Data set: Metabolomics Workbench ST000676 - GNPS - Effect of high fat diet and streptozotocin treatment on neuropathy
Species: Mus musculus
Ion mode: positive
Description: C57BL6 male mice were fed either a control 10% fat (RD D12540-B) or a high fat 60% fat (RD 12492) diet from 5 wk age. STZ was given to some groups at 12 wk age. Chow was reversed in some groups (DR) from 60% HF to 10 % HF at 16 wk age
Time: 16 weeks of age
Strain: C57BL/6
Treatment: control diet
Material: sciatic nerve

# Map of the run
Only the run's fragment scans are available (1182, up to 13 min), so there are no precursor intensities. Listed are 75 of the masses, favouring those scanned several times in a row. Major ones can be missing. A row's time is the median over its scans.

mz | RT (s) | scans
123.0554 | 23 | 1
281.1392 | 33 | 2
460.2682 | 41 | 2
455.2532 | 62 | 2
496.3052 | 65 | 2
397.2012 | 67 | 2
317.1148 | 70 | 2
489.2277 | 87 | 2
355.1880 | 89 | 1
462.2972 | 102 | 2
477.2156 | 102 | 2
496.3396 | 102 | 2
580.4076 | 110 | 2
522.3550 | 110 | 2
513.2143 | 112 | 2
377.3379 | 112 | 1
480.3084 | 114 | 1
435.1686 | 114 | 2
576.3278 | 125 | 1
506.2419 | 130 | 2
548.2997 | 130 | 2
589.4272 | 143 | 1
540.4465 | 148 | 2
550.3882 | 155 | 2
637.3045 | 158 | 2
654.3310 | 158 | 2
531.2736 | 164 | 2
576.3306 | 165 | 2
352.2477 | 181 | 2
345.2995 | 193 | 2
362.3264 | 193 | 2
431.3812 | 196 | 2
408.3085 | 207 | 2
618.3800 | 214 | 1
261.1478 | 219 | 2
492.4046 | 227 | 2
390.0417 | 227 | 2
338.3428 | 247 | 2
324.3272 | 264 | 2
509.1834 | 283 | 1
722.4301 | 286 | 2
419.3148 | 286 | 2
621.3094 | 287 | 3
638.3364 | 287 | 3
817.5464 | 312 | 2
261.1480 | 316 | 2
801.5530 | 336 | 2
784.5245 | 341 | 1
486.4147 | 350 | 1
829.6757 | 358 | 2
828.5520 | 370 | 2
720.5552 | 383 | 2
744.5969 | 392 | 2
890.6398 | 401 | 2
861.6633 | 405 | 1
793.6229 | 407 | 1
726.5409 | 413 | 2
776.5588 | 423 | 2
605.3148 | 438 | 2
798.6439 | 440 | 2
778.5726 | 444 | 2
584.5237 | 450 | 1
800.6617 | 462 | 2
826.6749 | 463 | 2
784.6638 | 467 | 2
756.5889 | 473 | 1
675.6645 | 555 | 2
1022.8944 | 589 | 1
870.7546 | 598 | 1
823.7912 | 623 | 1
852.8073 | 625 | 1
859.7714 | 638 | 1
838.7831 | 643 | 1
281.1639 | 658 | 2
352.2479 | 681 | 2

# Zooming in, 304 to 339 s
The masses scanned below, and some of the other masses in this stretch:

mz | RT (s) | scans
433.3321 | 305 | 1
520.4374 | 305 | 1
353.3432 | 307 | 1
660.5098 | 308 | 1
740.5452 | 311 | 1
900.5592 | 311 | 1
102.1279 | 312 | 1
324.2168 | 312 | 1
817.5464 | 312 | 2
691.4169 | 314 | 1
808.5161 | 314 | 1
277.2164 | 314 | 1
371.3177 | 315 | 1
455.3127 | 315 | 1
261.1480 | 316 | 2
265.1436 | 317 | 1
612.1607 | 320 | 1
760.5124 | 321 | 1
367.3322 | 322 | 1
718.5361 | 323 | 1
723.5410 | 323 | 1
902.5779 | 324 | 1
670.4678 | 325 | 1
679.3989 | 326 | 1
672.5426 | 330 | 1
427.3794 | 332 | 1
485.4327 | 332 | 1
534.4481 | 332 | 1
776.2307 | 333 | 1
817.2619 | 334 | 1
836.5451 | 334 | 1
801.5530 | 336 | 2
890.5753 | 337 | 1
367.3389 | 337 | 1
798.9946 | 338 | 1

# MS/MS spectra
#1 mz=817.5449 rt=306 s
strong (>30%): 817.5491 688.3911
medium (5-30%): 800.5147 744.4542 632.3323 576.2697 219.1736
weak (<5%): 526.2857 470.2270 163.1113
Ion formula probably C48H73N4O7+. This scan alone may not settle the call. Estimated probability 0.68.
Fragment ions:
  817.5491 C48H73N4O7+ (precursor)
  800.5147 C48H70N3O7+ (loss of NH3)
  744.4542 C44H62N3O7+ (loss of C4H11N)
  688.3911 C40H54N3O7+
  632.3323 C36H46N3O7+
  576.2697 C32H38N3O7+
  470.2270 C25H32N3O6+
  219.1736 C15H23O+
  163.1113 C11H15O+

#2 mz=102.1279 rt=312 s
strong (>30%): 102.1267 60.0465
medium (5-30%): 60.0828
Ion formula probably C6H16N+.

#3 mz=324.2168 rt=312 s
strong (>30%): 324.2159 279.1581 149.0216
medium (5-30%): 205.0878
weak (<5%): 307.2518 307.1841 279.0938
The ion is C18H30NO4+. This scan alone may not settle the call.

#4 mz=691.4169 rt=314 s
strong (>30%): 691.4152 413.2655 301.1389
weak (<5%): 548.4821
Ion formula probably C40H60NaO8+. Estimated probability 0.74.
Fragment ions:
  691.4152 C40H60NaO8+ (precursor)
  301.1389 C16H22NaO4+

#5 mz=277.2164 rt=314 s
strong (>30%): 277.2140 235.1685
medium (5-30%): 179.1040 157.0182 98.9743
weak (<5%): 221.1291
Precursor loses C3H6 to 235.1685. Ranked ion formulas (unconfirmed): C18H29O2+, score 0.09. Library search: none.

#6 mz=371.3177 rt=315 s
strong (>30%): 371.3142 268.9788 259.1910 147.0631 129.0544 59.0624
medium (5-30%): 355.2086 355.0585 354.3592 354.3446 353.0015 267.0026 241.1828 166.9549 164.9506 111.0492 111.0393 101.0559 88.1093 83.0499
Ion formula probably C22H43O4+. This scan alone may not settle the call.

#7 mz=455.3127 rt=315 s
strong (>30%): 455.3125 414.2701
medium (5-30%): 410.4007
The ion is C27H44NaO4+. This ion alone may not settle the call.

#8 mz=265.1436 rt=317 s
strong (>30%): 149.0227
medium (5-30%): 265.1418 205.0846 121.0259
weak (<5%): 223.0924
Tentatively CCCCOC(=O)c1ccccc1C(=O)OCCC or a related isomer (C15H20O4, [M+H]+). Estimated probability 0.51. Class: Benzene and substituted derivatives.
Fragment ions:
  265.1418 C15H21O4+ (precursor)
  205.0846 C12H13O3+ (loss of C3H8O)
  149.0227 C8H5O3+
Structure candidates for C15H20O4 [M+H]+, most likely first:
  CCCCOC(=O)c1ccccc1C(=O)OCCC 0.26
  none of these 0.74

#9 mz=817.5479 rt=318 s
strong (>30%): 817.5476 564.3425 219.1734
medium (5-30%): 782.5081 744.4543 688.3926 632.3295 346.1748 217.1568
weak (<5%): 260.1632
Likely formula C48H69N3O7 ([M+NH4]+, ion C48H73N4O7+). Estimated probability 0.74. Class: Benzene and substituted derivatives.
Fragment ions:
  817.5476 C48H73N4O7+ (precursor)
  782.5081 C48H68N3O6+ (loss of H2O + NH3)
  744.4543 C44H62N3O7+ (loss of C4H11N)
  688.3926 C40H54N3O7+
  632.3295 C36H46N3O7+
  564.3425 C33H46N3O5+
  346.1748 C18H24N3O4+
  260.1632 C16H22NO2+
  219.1734 C15H23O+
Structure candidates for C48H69N3O7 [M+NH4]+, most likely first:
  CC(C)(C)c1cc(Cn2c(=O)n(Cc3cc(C(C)(C)C)c(O)c(C(C)(C)C)c3)c(=O)n(C(O)c3cc(C(C)(C)C)c(O)c(C(C)(C)C)c3)c2=O)cc(C(C)(C)C)c1O (in silico) 0.12
  CC(C)(C)c1cc(Cn2c(=O)n(Cc3cc(C(C)(C)C)c(O)c(C(C)(C)C)c3)c(=O)n(Cc3cc(C(C)(C)C)c(O)c(C(C)(C)CO)c3)c2=O)cc(C(C)(C)C)c1O (in silico) 0.04
  none of these 0.84

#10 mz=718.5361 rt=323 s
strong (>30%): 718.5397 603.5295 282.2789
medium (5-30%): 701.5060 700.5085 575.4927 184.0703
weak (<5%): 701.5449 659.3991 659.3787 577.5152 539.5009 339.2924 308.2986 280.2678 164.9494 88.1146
The ion is C39H77NO8P+. This scan alone may not settle the call.

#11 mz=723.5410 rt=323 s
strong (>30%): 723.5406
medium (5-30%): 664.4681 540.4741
Tentatively the lipid SM 34:2;O2 (C39H77N2O6P, [M+Na]+). Estimated probability 0.56.
Fragment ions:
  723.5406 C39H77N2NaO6P+ (precursor)
  664.4681 C36H68NNaO6P+ (loss of C3H9N)

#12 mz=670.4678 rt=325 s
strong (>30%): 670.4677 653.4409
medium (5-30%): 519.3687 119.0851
Likely formula C40H60O7 ([M+NH4]+, ion C40H64NO7+). This scan alone may not settle the call. Estimated probability 0.74.
Fragment ions:
  670.4677 C40H64NO7+ (precursor)
  653.4409 C40H61O7+ (loss of NH3)
  519.3687 C31H51O6+
  119.0851 C9H11+

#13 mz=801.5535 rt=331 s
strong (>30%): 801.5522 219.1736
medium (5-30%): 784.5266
Tentatively Irganox 3114, CC(C)(C)c1cc(Cn2c(=O)n(Cc3cc(C(C)(C)C)c(O)c(C(C)(C)C)c3)c(=O)n(Cc3cc(C(C)(C)C)c(O)c(C(C)(C)C)c3)c2=O)cc(C(C)(C)C)c1O (C48H69N3O6, [M+NH4]+). Estimated probability 0.66. Class: Benzene and substituted derivatives.
Fragment ions:
  801.5522 C48H73N4O6+ (precursor)
  784.5266 C48H70N3O6+ (loss of NH3)
  219.1736 C15H23O+
Structure candidates for C48H69N3O6 [M+NH4]+, most likely first:
  Irganox 3114, CC(C)(C)c1cc(Cn2c(=O)n(Cc3cc(C(C)(C)C)c(O)c(C(C)(C)C)c3)c(=O)n(Cc3cc(C(C)(C)C)c(O)c(C(C)(C)C)c3)c2=O)cc(C(C)(C)C)c1O 0.66
  none of these 0.34

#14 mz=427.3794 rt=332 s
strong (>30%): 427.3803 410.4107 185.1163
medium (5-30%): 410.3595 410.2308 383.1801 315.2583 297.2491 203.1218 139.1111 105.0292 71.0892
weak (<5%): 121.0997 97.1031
Likely formula C26H50O4 ([M+H]+, ion C26H51O4+). Estimated probability 0.85. Class: Fatty Acyls. This scan alone may not settle the call.
Fragment ions:
  427.3803 C26H51O4+ (precursor)
  185.1163 C10H17O3+
  139.1111 C9H15O+
Structure candidates for C26H50O4 [M+H]+, most likely first:
  Dioctyl sebacate, CCCCCCCCOC(=O)CCCCCCCCC(=O)OCCCCCCCC 0.29
  bis (2ethylhexyl) sebacate, CCCCC(CC)COC(=O)CCCCCCCCC(=O)OCC(CC)CCCC 0.11
  bis(2-ethylhexyl) 2-methylnonanedioate, CCCCC(CC)COC(=O)CCCCCCC(C)C(=O)OCC(CC)CCCC 0.05
  10-O-(2-ethylhexyl) 1-O-octyl decanedioate, CCCCCCCCOC(=O)CCCCCCCCC(=O)OCC(CC)CCCC 0.04
  none of these 0.51

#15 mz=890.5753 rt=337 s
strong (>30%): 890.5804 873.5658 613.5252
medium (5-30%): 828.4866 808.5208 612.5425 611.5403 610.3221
Ion formula probably C46H85NO13P+. This ion alone may not settle the call. Estimated probability 0.86.
Fragment ions:
  890.5804 C46H85NO13P+ (precursor)
  873.5658 C46H84NO12P+•
  612.5425 C37H75NO3P+
  611.5403 C41H71O3+

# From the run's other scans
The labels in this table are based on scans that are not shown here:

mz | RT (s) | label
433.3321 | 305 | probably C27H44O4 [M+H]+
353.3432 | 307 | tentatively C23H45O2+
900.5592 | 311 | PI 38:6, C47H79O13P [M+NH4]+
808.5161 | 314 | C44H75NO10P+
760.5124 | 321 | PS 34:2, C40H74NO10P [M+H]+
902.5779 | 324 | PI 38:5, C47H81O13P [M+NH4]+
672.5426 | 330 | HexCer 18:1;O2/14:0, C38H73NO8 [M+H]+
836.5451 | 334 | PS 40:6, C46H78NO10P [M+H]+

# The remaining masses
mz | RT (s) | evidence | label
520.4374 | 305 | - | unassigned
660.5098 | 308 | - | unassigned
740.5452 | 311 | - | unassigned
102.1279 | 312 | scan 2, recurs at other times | tentatively C6H16N+ (perhaps background, or a peak's tail)
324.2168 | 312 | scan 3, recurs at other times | probably C18H30NO4+ (perhaps background, or a peak's tail)
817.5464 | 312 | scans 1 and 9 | probably C48H69N3O7 [M+NH4]+
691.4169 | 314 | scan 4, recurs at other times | tentatively C40H60NaO8+ (perhaps background, or a peak's tail)
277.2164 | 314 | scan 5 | unassigned
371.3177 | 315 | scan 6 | tentatively C22H43O4+
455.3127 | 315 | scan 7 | probably C27H44NaO4+
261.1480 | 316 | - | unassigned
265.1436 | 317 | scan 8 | tentatively CCCCOC(=O)c1ccccc1C(=O)OCCC or an isomer, C15H20O4 [M+H]+, usually a lab contaminant
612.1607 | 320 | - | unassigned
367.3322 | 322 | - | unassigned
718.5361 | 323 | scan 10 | probably C39H77NO8P+
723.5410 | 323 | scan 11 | tentatively SM 34:2;O2, C39H77N2O6P [M+Na]+
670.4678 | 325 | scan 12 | probably C40H60O7 [M+NH4]+
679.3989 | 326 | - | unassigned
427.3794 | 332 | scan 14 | probably C26H50O4 [M+H]+
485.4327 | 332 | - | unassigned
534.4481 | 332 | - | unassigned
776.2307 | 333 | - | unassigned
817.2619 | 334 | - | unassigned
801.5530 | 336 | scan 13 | tentatively Irganox 3114, C48H69N3O6 [M+NH4]+, usually a lab contaminant
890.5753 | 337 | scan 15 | tentatively C46H85NO13P+
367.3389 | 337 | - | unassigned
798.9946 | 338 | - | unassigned